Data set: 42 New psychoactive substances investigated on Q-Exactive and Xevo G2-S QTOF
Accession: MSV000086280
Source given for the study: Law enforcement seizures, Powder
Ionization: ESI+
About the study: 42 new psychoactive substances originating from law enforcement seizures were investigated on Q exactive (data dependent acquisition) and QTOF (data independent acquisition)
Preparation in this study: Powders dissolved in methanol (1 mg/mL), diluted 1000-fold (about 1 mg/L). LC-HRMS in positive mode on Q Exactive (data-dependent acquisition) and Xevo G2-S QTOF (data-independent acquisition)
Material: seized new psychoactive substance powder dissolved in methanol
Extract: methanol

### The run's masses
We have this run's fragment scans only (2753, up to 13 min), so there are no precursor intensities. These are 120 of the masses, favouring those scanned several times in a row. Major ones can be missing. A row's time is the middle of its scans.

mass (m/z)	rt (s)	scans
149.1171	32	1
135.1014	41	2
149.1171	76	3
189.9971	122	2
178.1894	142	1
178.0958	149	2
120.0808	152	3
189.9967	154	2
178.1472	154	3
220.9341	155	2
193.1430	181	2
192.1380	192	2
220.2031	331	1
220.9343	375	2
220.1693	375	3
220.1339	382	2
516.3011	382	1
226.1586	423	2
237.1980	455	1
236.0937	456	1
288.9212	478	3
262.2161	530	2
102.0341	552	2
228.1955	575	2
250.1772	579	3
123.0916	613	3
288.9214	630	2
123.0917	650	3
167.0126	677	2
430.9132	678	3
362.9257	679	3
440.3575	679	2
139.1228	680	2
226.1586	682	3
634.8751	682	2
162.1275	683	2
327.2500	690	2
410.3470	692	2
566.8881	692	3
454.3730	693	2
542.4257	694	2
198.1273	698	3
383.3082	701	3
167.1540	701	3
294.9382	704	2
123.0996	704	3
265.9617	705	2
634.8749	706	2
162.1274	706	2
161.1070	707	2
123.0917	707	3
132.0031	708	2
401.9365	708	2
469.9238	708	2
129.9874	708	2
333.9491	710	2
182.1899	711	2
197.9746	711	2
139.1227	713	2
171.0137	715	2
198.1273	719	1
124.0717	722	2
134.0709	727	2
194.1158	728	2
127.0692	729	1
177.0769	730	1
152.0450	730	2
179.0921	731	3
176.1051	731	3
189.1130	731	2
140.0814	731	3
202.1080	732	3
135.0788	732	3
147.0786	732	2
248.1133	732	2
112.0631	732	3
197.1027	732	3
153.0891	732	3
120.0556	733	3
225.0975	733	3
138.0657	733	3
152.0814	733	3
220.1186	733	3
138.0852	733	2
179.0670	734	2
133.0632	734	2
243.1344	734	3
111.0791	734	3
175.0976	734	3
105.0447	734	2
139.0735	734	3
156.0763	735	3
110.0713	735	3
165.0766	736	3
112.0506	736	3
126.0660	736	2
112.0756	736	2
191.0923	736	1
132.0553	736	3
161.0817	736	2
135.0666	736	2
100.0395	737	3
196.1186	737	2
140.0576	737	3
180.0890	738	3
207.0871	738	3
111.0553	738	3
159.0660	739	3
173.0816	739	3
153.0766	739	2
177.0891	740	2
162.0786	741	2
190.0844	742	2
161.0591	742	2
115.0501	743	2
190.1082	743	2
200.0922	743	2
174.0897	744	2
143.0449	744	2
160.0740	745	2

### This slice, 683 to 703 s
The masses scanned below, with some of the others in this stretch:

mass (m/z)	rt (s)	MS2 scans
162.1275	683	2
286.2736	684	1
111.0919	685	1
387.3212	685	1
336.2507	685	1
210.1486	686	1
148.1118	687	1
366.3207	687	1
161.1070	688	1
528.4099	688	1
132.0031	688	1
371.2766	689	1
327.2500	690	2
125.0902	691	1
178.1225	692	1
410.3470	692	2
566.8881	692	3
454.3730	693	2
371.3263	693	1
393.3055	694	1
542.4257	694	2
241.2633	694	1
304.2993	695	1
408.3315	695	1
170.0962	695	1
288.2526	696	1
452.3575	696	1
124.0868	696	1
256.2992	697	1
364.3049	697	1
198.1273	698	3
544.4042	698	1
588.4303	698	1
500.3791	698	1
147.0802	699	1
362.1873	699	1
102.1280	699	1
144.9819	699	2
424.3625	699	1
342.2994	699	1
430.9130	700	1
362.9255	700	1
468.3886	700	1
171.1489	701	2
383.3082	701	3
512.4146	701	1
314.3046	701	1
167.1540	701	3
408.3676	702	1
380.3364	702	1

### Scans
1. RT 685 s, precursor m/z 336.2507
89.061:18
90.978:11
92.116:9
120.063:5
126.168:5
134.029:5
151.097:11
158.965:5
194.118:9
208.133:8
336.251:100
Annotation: The ion is C18H35NNaO3+. This ion alone may not settle the call. Estimated probability 0.93.
Annotated peaks: m/z 194.118 C9H17NNaO2+; m/z 208.133 C10H19NNaO2+; m/z 336.251 precursor

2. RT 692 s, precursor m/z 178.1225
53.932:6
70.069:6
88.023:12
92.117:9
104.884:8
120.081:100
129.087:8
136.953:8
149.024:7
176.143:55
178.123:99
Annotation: C11H16NO+; most likely C11H15NO as [M+H]+. No structure assigned. Estimated probability 0.74.
Annotated peaks: m/z 120.081 C8H10N+ (loss of C3H6O); m/z 178.123 precursor
Ranked candidates for C11H15NO [M+H]+: 4-anilinopentan-2-one, CC(=O)CC(C)Nc1ccccc1 49%; something else 51%

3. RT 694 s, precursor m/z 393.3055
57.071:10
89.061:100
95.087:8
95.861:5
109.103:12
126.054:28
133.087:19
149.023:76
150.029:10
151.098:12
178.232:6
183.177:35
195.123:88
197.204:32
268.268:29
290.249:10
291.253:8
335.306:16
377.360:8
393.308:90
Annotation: Tentative composition C21H42N2NaO3+. Estimated probability 0.55.
Annotated peaks: m/z 57.071 C4H9+; m/z 95.087 C7H11+; m/z 109.103 C8H13+; m/z 393.308 precursor
Ranked candidates for C21H42N2O3 [M+Na]+: Myristamidopropyl betaine, CCCCCCCCCCCCCC(=O)NCCC[N+](C)(C)CC(=O)[O-] 18%; something else 82%

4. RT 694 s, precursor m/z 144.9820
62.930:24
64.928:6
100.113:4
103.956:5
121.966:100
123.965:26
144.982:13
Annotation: Reads as inorganic or metal-containing ion. Estimated probability 0.80.

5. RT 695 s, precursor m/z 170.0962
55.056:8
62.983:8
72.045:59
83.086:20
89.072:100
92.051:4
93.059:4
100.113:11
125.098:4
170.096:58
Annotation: The ion is C12H12N+. Some main peaks are unassigned, so the spectrum may be mixed.

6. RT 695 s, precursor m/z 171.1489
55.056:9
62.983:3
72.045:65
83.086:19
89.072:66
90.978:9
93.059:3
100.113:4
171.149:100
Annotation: [M+H]+ of C9H18N2O, probably 3-Cyclohexyl-1,1-dimethylurea, CN(C)C(=O)NC1CCCCC1. Estimated probability 0.72.
Annotated peaks: m/z 55.056 C4H7+; m/z 72.045 C3H6NO+ (loss of C6H13N); m/z 83.086 C6H11+ (loss of C3H8N2O); m/z 89.072 C3H9N2O+ (loss of C6H10); m/z 100.113 C6H14N+ (loss of C3H5NO); m/z 171.149 precursor
Ranked candidates for C9H18N2O [M+H]+: 3-Cyclohexyl-1,1-dimethylurea, CN(C)C(=O)NC1CCCCC1 72%; something else 28%

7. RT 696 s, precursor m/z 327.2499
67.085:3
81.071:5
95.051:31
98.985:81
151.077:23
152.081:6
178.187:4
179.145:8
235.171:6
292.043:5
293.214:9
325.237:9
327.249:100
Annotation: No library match. Ranked ion formulas (unconfirmed): C17H36NaO4+, score 0.09. By mass alone: 95.051 C6H7O+, 81.071 C6H9+.

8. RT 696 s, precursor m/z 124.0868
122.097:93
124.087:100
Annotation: Tentative composition C6H10N3+.

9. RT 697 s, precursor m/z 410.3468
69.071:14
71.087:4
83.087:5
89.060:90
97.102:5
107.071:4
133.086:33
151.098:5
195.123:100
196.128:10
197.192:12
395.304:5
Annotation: C21H48NO6+; most likely C21H44O6 as [M+NH4]+. No structure assigned. Estimated probability 0.82.
Annotated peaks: m/z 69.071 C5H9+; m/z 71.087 C5H11+; m/z 83.087 C6H11+; m/z 97.102 C7H13+; m/z 107.071 C4H11O3+; m/z 151.098 C6H15O4+; m/z 195.123 C8H19O5+; m/z 197.192 C13H25O+

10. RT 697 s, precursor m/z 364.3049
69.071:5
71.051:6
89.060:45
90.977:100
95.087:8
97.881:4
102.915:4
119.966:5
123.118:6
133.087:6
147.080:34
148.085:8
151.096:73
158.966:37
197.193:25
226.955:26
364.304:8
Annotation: C19H42NO5+; most likely C19H38O5 as [M+NH4]+. No structure assigned. Some main peaks are unassigned, so the spectrum may be mixed.

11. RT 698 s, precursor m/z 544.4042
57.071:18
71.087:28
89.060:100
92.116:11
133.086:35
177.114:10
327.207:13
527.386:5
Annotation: [M+NH4]+ of C26H54O10; best candidate, uncertain: CCCCCCCCOCCOCCOCCOCCOCCOCCOCCOCCOCCO. Estimated probability 0.56.
Annotated peaks: m/z 57.071 C4H9+; m/z 71.087 C5H11+; m/z 89.060 C4H9O2+; m/z 133.086 C6H13O3+; m/z 177.114 C8H17O4+; m/z 527.386 C26H55O10+ (loss of NH3)
Ranked candidates for C26H54O10 [M+NH4]+: CCCCCCCCOCCOCCOCCOCCOCCOCCOCCOCCOCCO 56%; CCCCC(CC)COCCOCCOCCOCCOCCOCCOCCOCCOCCO 7%; something else 37%

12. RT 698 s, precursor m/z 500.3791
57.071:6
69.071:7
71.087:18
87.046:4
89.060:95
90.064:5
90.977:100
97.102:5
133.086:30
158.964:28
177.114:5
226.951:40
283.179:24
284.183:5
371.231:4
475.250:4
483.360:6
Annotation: C24H54NO9+; most likely C24H50O9 as [M+NH4]+. No structure assigned. Some main peaks are unassigned, so the spectrum may be mixed.

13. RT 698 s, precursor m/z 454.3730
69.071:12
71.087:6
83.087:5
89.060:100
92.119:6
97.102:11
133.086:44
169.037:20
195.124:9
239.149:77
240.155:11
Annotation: [M+NH4]+ of C23H48O7; a weak lead is CCCCCCCCCCCOCCOCCOCCOCCOCCOCCO or something close to it. Estimated probability 0.52.
Annotated peaks: m/z 69.071 C5H9+; m/z 71.087 C5H11+; m/z 83.087 C6H11+; m/z 89.060 C4H9O2+; m/z 97.102 C7H13+; m/z 133.086 C6H13O3+; m/z 195.124 C8H19O5+; m/z 239.149 C10H23O6+

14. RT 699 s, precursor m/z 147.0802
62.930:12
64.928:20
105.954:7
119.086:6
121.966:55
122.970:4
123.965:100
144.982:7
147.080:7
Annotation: Reads as inorganic or metal-containing ion. Estimated probability 0.80.

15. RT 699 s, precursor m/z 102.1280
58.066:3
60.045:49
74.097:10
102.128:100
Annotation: C6H16N+; most likely C6H15N as [M+H]+. No structure assigned.

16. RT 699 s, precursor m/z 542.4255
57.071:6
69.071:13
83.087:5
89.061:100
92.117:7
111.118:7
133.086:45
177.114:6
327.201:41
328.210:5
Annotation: C27H60NO9+; most likely C27H56O9 as [M+NH4]+. No structure assigned. Estimated probability 0.80.
Annotated peaks: m/z 57.071 C4H9+; m/z 69.071 C5H9+; m/z 83.087 C6H11+; m/z 89.061 C4H9O2+; m/z 111.118 C8H15+; m/z 133.086 C6H13O3+; m/z 177.114 C8H17O4+; m/z 327.201 C14H31O8+
Ranked candidates for C27H56O9 [M+NH4]+: CCCCCCCCCCCOCCOCCOCCOCCOCCOCCOCCOCCO 13%; something else 87%

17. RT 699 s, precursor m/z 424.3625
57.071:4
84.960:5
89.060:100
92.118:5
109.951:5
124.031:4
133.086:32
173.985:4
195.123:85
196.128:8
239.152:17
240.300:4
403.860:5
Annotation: [M+NH4]+ of C22H46O6; a weak lead is Laureth-5, CCCCCCCCCCCCOCCOCCOCCOCCOCCO or something close to it. Estimated probability 0.60.
Annotated peaks: m/z 57.071 C4H9+; m/z 195.123 C8H19O5+; m/z 239.152 C10H23O6+
Ranked candidates for C22H46O6 [M+NH4]+: Laureth-5, CCCCCCCCCCCCOCCOCCOCCOCCOCCO 37%; CCCCCCCCCCC(C)OCCOCCOCCOCCOCCO 16%; something else 47%

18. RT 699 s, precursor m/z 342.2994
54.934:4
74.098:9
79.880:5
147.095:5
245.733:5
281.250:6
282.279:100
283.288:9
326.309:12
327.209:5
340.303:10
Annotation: C20H40NO3+; most likely C20H39NO3 as [M+H]+. No structure assigned. Estimated probability 0.81.
Annotated peaks: m/z 74.098 C4H12N+; m/z 281.250 C18H33O2+ (loss of C2H7NO); m/z 282.279 C18H36NO+ (loss of C2H4O2)

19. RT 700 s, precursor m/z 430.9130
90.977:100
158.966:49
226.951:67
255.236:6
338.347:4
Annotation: Reads as salt cluster ion. Estimated probability 0.80.

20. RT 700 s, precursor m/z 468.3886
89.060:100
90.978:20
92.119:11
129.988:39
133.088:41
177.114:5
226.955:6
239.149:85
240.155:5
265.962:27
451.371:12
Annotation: C24H54NO7+; most likely C24H50O7 as [M+NH4]+. No structure assigned. Estimated probability 0.84.
Annotated peaks: m/z 239.149 C10H23O6+
Ranked candidates for C24H50O7 [M+NH4]+: OCCCCCCCCCCCCCCOCCOCCOCCOCCOCCO (in silico) 8%; CCCCCCCCCCCCC(O)COCCOCCOCCOCCOCCO 6%; Hexaethylene glycol monododecyl ether, CCCCCCCCCCCCOCCOCCOCCOCCOCCOCCO 4%; something else 82%

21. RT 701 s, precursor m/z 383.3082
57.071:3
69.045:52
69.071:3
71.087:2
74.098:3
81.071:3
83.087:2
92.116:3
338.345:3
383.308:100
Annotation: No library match. Ranked ion formulas (unconfirmed): C25H39N2O+, score 0.17. By mass alone: 81.071 C6H9+, 74.098 C4H12N+, 69.071 C5H9+, 69.045 C3H5N2+, 57.071 C4H9+.

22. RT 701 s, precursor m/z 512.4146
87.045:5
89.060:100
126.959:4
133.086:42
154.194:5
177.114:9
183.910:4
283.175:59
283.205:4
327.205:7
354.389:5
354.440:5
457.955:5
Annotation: C26H58NO8+; most likely C26H54O8 as [M+NH4]+. No structure assigned. Estimated probability 0.81.
Annotated peaks: m/z 87.045 C4H7O2+; m/z 89.060 C4H9O2+; m/z 133.086 C6H13O3+; m/z 177.114 C8H17O4+; m/z 283.175 C12H27O7+; m/z 327.205 C14H31O8+
Ranked candidates for C26H54O8 [M+NH4]+: CCCCCCCCCCCCC(O)COCCOCCOCCOCCOCCOCCO 5%; Dodecylheptaglycol, CCCCCCCCCCCCOCCOCCOCCOCCOCCOCCOCCO 5%; something else 90%

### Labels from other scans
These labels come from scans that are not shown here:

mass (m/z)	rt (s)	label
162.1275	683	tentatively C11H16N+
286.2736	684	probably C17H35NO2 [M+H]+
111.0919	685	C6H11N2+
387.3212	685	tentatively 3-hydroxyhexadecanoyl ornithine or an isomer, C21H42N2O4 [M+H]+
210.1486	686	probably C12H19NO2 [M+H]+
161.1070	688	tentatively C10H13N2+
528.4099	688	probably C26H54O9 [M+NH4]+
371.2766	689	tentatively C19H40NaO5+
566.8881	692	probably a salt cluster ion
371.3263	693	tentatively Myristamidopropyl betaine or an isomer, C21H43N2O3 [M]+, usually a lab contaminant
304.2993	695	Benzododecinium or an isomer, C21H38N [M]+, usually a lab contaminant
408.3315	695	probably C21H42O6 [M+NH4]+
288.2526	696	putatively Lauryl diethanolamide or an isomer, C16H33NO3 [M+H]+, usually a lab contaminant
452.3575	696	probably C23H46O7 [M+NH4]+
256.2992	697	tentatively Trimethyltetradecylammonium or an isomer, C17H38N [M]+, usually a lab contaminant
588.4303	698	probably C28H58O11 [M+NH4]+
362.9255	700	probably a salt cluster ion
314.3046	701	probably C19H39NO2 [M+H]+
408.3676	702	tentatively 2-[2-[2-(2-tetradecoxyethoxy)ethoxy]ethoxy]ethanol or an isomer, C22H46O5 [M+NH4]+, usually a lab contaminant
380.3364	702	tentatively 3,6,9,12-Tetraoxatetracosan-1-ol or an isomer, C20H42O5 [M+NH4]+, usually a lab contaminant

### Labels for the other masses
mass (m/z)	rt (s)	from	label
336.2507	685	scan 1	probably C18H35NNaO3+
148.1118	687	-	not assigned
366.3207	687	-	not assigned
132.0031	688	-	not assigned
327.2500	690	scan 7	not assigned
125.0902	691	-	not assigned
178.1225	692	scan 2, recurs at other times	probably C11H15NO [M+H]+ (perhaps background, or a peak's tail)
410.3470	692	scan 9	probably C21H44O6 [M+NH4]+
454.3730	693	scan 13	tentatively CCCCCCCCCCCOCCOCCOCCOCCOCCOCCO or an isomer, C23H48O7 [M+NH4]+, usually a lab contaminant
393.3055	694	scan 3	tentatively C21H42N2NaO3+
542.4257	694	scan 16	probably C27H56O9 [M+NH4]+
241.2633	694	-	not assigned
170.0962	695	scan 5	probably C12H12N+ (the spectrum may be mixed)
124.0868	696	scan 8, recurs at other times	tentatively C6H10N3+ (perhaps background, or a peak's tail)
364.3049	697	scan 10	probably C19H38O5 [M+NH4]+ (the spectrum may be mixed)
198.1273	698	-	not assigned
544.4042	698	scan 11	tentatively CCCCCCCCOCCOCCOCCOCCOCCOCCOCCOCCOCCO, C26H54O10 [M+NH4]+, usually a lab contaminant
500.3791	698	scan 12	probably C24H50O9 [M+NH4]+ (the spectrum may be mixed)
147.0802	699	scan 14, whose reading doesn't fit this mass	not assigned
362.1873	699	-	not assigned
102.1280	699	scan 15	probably C6H15N [M+H]+
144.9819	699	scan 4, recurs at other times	probably an inorganic or metal-containing ion (perhaps background, or a peak's tail)
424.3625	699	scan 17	tentatively Laureth-5 or an isomer, C22H46O6 [M+NH4]+, usually a lab contaminant
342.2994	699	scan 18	probably C20H39NO3 [M+H]+
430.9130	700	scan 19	probably a salt cluster ion
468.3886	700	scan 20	probably C24H50O7 [M+NH4]+
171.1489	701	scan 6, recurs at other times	likely 3-Cyclohexyl-1,1-dimethylurea, C9H18N2O [M+H]+ (perhaps background, or a peak's tail)
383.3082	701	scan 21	not assigned
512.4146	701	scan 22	probably C26H54O8 [M+NH4]+
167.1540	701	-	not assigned